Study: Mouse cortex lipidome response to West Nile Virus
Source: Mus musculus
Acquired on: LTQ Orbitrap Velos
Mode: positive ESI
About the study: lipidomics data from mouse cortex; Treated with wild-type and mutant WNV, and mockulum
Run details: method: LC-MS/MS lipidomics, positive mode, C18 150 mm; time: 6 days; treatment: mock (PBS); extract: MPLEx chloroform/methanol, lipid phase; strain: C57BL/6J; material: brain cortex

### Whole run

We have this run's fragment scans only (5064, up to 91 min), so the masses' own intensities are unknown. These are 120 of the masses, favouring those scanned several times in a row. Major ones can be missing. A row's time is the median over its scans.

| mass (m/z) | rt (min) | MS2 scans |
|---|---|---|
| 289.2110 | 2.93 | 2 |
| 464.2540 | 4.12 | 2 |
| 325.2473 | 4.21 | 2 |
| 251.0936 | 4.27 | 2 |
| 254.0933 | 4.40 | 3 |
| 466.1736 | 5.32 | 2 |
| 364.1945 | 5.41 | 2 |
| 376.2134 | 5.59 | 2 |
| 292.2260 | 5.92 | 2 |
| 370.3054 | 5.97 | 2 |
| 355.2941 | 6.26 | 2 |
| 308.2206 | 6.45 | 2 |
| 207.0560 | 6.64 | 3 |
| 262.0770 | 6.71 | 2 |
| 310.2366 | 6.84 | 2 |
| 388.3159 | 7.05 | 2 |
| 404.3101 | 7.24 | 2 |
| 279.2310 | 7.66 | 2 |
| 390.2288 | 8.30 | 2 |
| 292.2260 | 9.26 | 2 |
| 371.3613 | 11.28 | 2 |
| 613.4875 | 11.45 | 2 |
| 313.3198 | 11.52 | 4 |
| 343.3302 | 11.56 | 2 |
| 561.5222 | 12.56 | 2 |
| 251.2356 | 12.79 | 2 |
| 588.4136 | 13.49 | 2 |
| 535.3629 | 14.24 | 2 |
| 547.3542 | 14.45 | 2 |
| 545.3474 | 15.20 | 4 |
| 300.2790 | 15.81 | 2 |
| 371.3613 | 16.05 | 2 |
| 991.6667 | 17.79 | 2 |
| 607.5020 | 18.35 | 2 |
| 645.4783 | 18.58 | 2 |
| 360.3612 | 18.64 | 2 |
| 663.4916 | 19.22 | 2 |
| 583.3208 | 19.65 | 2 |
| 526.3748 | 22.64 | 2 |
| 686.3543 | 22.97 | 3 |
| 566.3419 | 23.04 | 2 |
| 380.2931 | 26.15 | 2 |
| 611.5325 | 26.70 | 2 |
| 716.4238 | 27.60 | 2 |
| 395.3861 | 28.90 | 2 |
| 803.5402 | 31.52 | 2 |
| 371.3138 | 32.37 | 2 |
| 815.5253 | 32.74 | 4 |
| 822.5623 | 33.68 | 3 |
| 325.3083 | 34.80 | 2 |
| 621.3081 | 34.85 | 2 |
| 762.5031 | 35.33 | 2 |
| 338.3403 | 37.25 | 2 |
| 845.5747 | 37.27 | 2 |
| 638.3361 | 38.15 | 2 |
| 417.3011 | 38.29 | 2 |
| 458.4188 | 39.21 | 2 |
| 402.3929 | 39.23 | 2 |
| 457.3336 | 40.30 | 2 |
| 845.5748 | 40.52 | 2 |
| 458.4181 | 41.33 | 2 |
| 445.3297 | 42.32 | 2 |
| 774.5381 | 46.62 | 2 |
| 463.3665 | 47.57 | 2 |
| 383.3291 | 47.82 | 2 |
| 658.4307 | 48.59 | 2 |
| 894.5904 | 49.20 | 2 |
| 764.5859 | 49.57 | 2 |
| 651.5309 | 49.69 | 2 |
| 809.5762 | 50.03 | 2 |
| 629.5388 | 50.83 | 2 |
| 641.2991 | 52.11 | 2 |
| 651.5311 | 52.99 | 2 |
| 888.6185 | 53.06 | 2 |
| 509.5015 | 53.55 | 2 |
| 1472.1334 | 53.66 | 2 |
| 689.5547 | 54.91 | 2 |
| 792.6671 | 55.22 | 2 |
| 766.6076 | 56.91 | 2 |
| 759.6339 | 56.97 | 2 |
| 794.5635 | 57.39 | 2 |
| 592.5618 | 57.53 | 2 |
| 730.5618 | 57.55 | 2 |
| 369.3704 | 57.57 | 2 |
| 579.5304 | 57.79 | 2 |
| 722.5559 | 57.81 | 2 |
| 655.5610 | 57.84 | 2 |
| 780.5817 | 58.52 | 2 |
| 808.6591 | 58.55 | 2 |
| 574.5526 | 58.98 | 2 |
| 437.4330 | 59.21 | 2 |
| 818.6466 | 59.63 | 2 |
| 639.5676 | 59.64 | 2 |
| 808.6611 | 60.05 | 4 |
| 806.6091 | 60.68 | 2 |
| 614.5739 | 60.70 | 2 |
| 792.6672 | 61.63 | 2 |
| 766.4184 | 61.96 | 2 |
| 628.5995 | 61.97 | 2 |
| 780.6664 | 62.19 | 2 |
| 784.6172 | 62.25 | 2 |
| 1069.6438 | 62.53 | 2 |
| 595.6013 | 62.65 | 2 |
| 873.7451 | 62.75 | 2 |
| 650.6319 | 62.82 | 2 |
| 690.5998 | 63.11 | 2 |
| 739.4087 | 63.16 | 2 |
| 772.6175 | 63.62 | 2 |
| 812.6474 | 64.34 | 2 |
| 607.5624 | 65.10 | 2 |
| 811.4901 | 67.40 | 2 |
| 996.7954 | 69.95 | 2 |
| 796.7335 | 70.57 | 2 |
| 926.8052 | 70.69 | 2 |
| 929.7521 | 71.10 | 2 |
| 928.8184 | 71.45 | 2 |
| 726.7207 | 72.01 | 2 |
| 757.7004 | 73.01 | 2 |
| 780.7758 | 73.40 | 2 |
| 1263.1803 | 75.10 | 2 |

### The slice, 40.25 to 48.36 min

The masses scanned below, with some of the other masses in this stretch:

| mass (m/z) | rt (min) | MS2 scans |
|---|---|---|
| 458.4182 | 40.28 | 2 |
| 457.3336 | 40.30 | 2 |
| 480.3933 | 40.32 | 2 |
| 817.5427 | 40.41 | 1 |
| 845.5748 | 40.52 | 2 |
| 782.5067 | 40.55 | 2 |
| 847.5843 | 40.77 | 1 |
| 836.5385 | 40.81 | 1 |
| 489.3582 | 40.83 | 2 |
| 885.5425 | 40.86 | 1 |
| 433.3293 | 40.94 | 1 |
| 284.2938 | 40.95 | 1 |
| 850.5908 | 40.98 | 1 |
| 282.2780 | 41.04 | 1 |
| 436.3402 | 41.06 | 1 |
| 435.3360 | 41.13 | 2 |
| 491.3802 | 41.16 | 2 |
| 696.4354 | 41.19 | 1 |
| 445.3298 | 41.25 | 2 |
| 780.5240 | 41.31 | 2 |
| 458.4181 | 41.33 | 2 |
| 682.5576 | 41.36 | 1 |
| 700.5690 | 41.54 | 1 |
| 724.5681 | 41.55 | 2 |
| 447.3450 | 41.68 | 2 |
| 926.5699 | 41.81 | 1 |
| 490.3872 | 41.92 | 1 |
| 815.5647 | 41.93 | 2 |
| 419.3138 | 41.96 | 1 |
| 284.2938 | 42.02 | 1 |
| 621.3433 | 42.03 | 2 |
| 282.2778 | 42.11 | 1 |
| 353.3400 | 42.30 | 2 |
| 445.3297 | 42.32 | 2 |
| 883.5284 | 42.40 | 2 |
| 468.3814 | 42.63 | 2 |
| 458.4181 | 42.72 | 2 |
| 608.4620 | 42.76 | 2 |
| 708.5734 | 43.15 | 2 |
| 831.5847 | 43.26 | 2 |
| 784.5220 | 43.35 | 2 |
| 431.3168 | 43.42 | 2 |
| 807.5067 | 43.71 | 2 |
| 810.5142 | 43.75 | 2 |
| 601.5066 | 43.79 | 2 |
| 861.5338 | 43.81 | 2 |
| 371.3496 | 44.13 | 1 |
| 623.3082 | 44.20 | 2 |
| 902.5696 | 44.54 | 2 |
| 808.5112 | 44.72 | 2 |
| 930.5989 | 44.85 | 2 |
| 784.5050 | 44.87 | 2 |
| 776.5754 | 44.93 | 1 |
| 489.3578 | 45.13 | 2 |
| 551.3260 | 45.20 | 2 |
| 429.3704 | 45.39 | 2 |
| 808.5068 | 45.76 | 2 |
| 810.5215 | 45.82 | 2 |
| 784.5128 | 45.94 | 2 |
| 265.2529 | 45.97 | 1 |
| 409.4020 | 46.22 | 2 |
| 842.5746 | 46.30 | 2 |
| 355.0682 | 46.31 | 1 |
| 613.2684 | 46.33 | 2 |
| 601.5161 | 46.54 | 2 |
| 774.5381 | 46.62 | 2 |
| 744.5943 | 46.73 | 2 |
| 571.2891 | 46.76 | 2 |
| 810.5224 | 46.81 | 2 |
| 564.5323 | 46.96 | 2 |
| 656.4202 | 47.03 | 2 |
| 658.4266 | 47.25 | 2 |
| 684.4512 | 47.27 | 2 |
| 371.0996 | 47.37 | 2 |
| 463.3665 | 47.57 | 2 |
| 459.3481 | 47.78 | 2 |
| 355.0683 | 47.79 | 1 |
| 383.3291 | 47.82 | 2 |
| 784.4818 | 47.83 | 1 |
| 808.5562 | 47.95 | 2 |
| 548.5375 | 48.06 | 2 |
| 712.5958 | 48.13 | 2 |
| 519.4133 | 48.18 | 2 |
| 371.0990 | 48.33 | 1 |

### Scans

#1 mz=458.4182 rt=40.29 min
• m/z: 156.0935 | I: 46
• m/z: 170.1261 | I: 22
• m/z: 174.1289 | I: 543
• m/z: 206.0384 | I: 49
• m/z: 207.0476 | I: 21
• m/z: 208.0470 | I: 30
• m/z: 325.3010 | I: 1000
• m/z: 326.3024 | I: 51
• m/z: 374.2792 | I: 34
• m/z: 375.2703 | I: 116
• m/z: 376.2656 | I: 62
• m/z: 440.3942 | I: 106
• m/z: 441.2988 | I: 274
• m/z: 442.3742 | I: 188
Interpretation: Ion formula C27H56NO4+; adduct and structure open. A better scan would help confirm this. Some main peaks are unassigned, so the spectrum may be mixed.

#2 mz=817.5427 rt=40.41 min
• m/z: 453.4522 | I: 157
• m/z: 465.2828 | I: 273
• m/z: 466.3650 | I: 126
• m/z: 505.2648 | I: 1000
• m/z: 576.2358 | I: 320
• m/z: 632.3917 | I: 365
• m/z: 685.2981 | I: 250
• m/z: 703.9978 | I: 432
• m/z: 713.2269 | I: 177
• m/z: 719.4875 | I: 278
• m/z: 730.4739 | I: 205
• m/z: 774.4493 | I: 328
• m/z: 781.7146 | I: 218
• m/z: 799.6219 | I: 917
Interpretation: Ion formula probably C48H73N4O7+. This ion alone may not settle the call.

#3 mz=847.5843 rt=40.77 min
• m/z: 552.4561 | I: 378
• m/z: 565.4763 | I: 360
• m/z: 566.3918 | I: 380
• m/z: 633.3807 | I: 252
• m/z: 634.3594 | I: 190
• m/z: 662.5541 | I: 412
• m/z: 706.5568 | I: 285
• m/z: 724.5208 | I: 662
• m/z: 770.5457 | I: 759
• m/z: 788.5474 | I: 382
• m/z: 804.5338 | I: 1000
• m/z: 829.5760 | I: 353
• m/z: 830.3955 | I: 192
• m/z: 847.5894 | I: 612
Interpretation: Ion formula probably C48H82N2O8P+. The selected precursor is its M+2 isotope peak.

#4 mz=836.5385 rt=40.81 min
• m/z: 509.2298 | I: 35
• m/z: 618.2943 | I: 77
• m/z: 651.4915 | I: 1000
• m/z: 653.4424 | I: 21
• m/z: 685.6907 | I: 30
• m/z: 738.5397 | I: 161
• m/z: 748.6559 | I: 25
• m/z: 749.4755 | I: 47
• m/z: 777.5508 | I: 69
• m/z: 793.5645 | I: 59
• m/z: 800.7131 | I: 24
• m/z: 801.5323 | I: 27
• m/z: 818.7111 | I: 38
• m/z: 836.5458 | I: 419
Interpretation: A weak lead: PS 40:6, C46H78NO10P, [M+H]+. A better scan would help confirm this. Confidence 0.69.
Annotated peaks:
- m/z 738.5397 C42H77NO7P+ loss of C4H2O3
- m/z 749.4755 C42H70O9P+ loss of C4H9NO
- m/z 836.5458 C46H79NO10P+ (precursor)

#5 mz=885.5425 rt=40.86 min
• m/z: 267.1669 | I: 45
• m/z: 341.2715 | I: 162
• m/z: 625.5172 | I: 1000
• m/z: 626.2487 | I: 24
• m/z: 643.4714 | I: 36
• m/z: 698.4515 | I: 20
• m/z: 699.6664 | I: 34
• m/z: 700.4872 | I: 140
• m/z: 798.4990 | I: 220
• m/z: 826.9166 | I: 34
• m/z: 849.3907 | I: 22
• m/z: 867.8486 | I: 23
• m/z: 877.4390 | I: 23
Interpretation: Probably PI 38:5, C47H81O13P, as [M+H]+. Confidence 0.74.
Annotated peaks:
- m/z 798.4990 C43H75O11P+•

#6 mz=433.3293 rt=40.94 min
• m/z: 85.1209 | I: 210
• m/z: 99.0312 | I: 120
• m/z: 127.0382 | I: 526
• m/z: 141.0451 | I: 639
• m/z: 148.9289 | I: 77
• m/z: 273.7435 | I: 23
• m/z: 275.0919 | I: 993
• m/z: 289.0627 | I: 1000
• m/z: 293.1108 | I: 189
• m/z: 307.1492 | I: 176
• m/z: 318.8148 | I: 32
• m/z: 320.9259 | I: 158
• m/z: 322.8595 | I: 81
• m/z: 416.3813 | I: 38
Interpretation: Ion formula probably C27H45O4+. This ion alone may not settle the call. Some main peaks are unassigned, so the spectrum may be mixed.

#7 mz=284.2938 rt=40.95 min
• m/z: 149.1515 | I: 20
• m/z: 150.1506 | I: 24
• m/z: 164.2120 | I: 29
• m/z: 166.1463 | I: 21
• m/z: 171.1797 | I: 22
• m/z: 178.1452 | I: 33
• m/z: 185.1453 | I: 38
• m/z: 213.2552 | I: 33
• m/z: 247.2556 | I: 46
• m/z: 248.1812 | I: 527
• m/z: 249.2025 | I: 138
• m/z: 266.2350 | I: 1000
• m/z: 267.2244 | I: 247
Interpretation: Ion formula probably C18H38NO+. Some main peaks are unassigned, so the spectrum may be mixed.

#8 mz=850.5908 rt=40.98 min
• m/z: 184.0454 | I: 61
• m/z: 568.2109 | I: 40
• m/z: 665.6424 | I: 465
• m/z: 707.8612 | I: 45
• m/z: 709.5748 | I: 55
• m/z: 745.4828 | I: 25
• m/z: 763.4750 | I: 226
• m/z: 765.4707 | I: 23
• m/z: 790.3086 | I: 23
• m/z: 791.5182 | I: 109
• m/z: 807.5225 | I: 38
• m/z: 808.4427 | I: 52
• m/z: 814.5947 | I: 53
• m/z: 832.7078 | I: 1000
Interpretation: Ion formula probably C48H85NO9P+. A better scan would help confirm this.

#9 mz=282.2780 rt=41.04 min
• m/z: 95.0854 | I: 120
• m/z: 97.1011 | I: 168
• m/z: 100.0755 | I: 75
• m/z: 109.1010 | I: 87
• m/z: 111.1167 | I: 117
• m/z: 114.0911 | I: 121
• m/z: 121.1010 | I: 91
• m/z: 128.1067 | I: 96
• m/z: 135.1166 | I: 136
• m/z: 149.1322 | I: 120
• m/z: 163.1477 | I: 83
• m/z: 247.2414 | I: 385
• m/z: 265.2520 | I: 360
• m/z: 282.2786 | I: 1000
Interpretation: A weak lead: FA 18:1 amide, C18H35NO, [M+H]+. Confidence 0.50.
Annotated peaks:
- m/z 95.0854 C7H11+
- m/z 97.1011 C7H13+
- m/z 100.0755 C5H10NO+
- m/z 109.1010 C8H13+
- m/z 111.1167 C8H15+
- m/z 114.0911 C6H12NO+
- m/z 121.1010 C9H13+
- m/z 128.1067 C7H14NO+
- m/z 135.1166 C10H15+
- m/z 149.1322 C11H17+
- m/z 247.2414 C18H31+ loss of H2O + NH3
- m/z 265.2520 C18H33O+ loss of NH3
- m/z 282.2786 C18H36NO+ (precursor)

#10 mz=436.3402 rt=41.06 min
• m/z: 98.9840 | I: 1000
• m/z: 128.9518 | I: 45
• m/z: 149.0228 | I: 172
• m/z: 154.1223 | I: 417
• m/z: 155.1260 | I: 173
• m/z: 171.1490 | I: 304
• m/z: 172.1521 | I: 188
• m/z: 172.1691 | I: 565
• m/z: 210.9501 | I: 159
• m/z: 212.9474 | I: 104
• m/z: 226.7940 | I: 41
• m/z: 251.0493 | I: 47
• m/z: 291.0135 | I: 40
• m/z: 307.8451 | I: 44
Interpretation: Ion formula probably C26H46NO4+. This ion alone may not settle the call.

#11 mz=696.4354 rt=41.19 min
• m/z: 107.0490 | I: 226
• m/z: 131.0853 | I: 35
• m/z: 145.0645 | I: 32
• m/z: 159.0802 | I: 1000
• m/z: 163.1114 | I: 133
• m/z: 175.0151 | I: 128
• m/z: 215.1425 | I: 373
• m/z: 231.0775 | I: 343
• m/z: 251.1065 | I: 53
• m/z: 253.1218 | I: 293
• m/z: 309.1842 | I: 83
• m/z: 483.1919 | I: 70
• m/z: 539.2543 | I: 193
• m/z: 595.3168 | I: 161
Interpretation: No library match. Formula candidates: C41H63NO6P+, score 0.16. Small ions: 163.1114 C11H15O+, 107.0490 C7H7O+.

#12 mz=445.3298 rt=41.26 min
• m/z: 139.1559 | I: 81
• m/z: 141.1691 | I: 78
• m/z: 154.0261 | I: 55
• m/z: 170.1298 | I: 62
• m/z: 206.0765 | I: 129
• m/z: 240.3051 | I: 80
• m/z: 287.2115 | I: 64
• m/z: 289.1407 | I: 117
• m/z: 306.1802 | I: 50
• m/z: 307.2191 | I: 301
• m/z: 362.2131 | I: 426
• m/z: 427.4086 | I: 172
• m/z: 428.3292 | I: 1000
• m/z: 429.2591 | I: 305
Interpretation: Ion formula probably C28H45O4+.

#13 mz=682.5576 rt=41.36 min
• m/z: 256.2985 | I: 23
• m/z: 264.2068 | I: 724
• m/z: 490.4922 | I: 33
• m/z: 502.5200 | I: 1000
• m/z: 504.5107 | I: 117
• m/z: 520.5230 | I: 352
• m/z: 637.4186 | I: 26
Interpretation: Likely inorganic or metal-containing ion. A better scan would help confirm this. Confidence 0.78.

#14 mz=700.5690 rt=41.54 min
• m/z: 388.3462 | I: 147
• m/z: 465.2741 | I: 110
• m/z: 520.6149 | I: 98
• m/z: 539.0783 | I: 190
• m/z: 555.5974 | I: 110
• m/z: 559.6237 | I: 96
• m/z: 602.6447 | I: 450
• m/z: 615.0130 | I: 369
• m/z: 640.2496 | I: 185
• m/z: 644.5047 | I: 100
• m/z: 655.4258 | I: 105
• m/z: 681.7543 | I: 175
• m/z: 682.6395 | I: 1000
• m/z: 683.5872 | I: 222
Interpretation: Ion formula probably C40H78NO8+. Some main peaks are unassigned, so the spectrum may be mixed.

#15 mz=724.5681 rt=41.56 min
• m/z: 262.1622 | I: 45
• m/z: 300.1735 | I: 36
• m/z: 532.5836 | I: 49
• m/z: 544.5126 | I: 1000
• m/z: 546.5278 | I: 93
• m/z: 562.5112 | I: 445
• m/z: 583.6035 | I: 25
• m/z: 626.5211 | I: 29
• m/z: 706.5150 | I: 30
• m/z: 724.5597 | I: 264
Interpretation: Ion formula probably C42H78NO8+. A better scan would help confirm this.

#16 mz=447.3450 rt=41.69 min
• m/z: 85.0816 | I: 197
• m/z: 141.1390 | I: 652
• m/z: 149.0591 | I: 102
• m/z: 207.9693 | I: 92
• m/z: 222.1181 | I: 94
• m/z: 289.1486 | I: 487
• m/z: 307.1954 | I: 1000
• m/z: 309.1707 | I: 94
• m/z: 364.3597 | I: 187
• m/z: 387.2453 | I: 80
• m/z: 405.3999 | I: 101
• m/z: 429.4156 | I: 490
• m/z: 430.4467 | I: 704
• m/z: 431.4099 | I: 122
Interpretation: Ion formula probably C28H47O4+. Some main peaks are unassigned, so the spectrum may be mixed.

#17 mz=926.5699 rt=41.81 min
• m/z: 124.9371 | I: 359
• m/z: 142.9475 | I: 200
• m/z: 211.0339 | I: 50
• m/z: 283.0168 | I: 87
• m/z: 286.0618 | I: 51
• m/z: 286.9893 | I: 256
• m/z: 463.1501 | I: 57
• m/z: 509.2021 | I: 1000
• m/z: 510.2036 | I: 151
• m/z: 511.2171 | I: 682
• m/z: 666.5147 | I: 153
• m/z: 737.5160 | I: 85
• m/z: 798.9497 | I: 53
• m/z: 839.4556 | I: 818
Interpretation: Ion formula probably C49H85NO13P+. This ion alone may not settle the call.

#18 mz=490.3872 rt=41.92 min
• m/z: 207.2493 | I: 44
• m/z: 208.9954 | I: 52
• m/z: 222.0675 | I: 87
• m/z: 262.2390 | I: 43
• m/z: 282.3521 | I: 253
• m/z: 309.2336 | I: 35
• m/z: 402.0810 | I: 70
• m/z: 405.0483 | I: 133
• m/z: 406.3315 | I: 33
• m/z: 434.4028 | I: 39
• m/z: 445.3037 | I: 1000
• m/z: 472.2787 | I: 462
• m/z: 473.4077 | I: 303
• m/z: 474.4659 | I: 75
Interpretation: Ion formula probably C30H52NO4+. A better scan would help confirm this. Some main peaks are unassigned, so the spectrum may be mixed.

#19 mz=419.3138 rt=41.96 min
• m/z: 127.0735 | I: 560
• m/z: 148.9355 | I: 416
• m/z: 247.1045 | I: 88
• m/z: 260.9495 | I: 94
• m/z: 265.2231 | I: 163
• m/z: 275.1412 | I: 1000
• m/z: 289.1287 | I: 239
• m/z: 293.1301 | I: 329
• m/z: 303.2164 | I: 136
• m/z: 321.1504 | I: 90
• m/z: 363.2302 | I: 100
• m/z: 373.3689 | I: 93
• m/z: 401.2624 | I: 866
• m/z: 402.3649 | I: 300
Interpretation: Ion formula C26H43O4+; adduct and structure open. A better scan would help confirm this. Some main peaks are unassigned, so the spectrum may be mixed.

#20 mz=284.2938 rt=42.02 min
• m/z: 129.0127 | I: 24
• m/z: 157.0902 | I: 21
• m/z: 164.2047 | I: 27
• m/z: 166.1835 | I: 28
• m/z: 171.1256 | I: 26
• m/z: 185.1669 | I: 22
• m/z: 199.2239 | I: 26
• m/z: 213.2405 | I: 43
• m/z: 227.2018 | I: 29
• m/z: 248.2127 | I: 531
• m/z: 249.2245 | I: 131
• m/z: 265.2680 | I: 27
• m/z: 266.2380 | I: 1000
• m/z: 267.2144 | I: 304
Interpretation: Ion formula probably C18H38NO+. A better scan would help confirm this. Some main peaks are unassigned, so the spectrum may be mixed.

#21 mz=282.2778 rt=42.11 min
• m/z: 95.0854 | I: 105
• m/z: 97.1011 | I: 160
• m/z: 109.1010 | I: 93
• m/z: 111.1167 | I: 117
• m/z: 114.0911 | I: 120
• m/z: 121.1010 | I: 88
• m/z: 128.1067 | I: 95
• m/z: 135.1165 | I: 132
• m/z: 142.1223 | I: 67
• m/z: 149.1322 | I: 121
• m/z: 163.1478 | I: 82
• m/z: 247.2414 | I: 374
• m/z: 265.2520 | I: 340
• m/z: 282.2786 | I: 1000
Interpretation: A weak lead: FA 18:1 amide, C18H35NO, [M+H]+. Confidence 0.53.
Annotated peaks:
- m/z 95.0854 C7H11+
- m/z 97.1011 C7H13+
- m/z 109.1010 C8H13+
- m/z 111.1167 C8H15+
- m/z 114.0911 C6H12NO+
- m/z 121.1010 C9H13+
- m/z 128.1067 C7H14NO+
- m/z 135.1165 C10H15+
- m/z 142.1223 C8H16NO+
- m/z 149.1322 C11H17+
- m/z 247.2414 C18H31+ loss of H2O + NH3
- m/z 265.2520 C18H33O+ loss of NH3
- m/z 282.2786 C18H36NO+ (precursor)

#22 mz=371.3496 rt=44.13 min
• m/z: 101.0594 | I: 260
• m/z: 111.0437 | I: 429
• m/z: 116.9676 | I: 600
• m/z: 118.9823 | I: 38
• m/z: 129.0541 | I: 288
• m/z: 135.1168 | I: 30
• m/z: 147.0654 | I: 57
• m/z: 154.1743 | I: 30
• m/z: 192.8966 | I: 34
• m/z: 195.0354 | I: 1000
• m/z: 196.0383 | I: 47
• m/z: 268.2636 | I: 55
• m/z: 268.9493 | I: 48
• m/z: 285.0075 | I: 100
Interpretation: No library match. Formula: undetermined. Small ions: 111.0437 C6H7O2+, 101.0594 C5H9O2+.

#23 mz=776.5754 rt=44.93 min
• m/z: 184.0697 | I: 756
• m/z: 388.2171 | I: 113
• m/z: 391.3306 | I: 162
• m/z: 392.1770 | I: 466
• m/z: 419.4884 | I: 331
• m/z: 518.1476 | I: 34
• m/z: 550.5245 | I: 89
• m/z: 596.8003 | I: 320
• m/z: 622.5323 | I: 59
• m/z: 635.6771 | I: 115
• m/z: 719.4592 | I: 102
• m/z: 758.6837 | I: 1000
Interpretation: Ion formula probably C42H83NO9P+.

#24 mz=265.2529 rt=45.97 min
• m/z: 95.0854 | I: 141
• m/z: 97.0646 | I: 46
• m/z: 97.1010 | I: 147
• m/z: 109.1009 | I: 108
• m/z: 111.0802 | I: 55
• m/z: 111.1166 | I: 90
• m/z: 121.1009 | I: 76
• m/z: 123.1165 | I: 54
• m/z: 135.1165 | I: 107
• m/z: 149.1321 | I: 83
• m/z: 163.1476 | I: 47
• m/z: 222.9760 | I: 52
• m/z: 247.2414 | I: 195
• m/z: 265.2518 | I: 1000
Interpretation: Ion formula C18H33O+; adduct and structure open. Confidence 1.00. Class: Fatty Acyls.
Annotated peaks:
- m/z 95.0854 C7H11+
- m/z 97.0646 C6H9O+
- m/z 97.1010 C7H13+
- m/z 109.1009 C8H13+
- m/z 111.0802 C7H11O+
- m/z 111.1166 C8H15+
- m/z 121.1009 C9H13+
- m/z 123.1165 C9H15+
- m/z 135.1165 C10H15+
- m/z 149.1321 C11H17+
- m/z 163.1476 C12H19+
- m/z 247.2414 C18H31+ loss of H2O
- m/z 265.2518 C18H33O+ (precursor)

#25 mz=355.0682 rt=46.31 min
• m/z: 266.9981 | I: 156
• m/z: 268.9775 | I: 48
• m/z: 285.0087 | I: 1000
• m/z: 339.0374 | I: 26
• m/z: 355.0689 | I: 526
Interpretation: Likely siloxane background ion. Confidence 0.95.

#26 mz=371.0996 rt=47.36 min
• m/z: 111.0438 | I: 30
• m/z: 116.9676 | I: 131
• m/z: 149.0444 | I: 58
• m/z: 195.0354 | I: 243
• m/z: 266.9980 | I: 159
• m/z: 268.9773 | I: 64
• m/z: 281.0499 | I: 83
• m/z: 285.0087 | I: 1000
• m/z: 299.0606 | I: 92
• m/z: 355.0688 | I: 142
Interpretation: Likely siloxane background ion. Confidence 0.95.

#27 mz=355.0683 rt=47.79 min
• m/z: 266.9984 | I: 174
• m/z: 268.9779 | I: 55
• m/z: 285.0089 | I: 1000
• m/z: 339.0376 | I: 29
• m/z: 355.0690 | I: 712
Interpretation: Likely siloxane background ion. Confidence 0.95.

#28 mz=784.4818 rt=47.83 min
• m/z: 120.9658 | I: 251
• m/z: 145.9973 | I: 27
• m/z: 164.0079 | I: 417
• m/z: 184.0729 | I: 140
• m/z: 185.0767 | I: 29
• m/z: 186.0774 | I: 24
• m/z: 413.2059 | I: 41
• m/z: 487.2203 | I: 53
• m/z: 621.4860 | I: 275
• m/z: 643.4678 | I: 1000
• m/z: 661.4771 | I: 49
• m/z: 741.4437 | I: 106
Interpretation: Ion formula probably C43H72NNaO8P+. Confidence 0.64. Class: Glycerophospholipids.
Annotated peaks:
- m/z 164.0079 C2H8NNaO4P+
- m/z 487.2203 C25H37NaO6P+
- m/z 643.4678 C41H64NaO4+
- m/z 741.4437 C41H67NaO8P+ loss of C2H5N

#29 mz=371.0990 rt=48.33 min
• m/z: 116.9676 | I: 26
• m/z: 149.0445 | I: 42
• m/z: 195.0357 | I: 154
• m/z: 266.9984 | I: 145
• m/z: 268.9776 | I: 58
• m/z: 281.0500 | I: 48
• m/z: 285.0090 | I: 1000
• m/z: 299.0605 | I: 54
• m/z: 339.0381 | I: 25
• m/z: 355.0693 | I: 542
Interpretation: Likely siloxane background ion. Confidence 0.95.

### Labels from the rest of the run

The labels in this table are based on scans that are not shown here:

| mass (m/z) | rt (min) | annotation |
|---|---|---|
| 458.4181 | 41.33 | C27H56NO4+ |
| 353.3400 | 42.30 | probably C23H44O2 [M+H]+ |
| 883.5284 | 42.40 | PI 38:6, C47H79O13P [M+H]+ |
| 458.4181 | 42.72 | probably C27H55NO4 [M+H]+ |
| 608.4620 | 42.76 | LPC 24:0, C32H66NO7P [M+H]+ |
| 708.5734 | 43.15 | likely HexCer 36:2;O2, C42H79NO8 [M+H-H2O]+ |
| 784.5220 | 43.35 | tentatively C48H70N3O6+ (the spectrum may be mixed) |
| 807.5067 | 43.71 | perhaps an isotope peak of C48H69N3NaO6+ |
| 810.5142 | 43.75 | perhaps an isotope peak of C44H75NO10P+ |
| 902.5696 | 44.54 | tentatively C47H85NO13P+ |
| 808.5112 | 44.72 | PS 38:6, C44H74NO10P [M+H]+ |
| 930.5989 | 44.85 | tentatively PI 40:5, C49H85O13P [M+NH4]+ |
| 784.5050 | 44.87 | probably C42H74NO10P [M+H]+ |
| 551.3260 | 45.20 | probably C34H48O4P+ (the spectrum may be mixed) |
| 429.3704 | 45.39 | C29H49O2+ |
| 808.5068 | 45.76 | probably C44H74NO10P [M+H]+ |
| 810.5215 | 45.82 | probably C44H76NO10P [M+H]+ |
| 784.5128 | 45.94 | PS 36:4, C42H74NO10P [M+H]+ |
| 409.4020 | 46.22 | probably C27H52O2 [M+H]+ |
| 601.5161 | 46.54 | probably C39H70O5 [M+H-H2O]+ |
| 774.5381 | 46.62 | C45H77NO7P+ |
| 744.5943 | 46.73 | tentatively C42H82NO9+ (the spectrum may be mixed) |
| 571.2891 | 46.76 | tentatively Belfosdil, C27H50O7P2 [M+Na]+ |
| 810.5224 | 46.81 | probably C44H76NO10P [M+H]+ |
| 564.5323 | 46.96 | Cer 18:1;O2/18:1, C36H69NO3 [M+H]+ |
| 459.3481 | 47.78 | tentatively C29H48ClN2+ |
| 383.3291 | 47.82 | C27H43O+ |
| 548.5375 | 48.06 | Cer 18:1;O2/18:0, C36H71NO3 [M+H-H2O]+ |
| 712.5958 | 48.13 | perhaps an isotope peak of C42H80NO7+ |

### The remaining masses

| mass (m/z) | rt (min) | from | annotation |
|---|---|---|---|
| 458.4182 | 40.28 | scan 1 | probably C27H56NO4+ (the spectrum may be mixed) |
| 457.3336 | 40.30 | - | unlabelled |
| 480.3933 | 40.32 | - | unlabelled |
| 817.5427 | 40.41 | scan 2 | tentatively C48H73N4O7+ |
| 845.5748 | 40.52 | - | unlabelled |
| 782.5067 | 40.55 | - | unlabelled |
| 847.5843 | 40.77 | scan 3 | perhaps an isotope peak of C48H82N2O8P+ |
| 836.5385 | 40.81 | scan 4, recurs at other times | tentatively PS 40:6, C46H78NO10P [M+H]+ (perhaps background, or a peak's tail) |
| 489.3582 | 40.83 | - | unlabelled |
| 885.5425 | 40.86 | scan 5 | likely PI 38:5, C47H81O13P [M+H]+ |
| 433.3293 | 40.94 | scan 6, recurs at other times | tentatively C27H45O4+ (the spectrum may be mixed) (perhaps background, or a peak's tail) |
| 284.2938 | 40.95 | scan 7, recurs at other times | tentatively C18H38NO+ (the spectrum may be mixed) (perhaps background, or a peak's tail) |
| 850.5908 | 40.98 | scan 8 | tentatively C48H85NO9P+ |
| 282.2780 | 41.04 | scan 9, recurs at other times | tentatively FA 18:1 amide, C18H35NO [M+H]+, usually a lab contaminant (perhaps background, or a peak's tail) |
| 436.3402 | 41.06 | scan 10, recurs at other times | tentatively C26H46NO4+ (perhaps background, or a peak's tail) |
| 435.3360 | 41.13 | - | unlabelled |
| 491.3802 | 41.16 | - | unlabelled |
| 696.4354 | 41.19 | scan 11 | unlabelled |
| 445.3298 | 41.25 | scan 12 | tentatively C28H45O4+ |
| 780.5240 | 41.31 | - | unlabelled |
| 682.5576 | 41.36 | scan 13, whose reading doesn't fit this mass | unlabelled |
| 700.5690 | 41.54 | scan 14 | tentatively C40H78NO8+ (the spectrum may be mixed) |
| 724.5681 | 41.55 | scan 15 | tentatively C42H78NO8+ |
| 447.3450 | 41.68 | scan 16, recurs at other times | tentatively C28H47O4+ (the spectrum may be mixed) (perhaps background, or a peak's tail) |
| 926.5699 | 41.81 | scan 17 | tentatively C49H85NO13P+ |
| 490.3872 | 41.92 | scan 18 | tentatively C30H52NO4+ (the spectrum may be mixed) |
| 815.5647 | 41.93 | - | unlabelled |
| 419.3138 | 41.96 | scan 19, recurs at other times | probably C26H43O4+ (the spectrum may be mixed) (perhaps background, or a peak's tail) |
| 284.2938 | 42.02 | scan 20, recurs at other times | tentatively C18H38NO+ (the spectrum may be mixed) (perhaps background, or a peak's tail) |
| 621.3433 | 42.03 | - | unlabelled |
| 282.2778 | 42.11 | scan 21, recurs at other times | tentatively FA 18:1 amide, C18H35NO [M+H]+, usually a lab contaminant (perhaps background, or a peak's tail) |
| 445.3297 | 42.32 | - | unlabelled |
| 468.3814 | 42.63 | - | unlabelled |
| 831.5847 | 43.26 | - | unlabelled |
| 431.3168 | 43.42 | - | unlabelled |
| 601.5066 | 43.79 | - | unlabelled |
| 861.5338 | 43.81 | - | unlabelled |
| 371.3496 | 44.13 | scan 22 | unlabelled |
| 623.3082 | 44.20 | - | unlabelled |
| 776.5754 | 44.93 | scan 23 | tentatively C42H83NO9P+ |
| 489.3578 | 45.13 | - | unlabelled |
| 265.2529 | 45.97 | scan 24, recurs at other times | C18H33O+ (perhaps background, or a peak's tail) |
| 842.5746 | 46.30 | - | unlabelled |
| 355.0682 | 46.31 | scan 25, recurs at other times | probably a siloxane background ion (perhaps background, or a peak's tail) |
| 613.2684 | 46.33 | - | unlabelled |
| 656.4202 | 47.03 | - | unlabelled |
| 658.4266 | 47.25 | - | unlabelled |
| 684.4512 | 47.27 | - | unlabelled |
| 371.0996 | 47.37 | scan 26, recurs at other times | probably a siloxane background ion (perhaps background, or a peak's tail) |
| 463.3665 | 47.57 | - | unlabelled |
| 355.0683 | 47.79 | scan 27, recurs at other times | probably a siloxane background ion (perhaps background, or a peak's tail) |
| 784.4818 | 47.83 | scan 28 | tentatively C43H72NNaO8P+ |
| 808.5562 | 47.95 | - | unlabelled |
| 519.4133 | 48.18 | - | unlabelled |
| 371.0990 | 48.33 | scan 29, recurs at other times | probably a siloxane background ion (perhaps background, or a peak's tail) |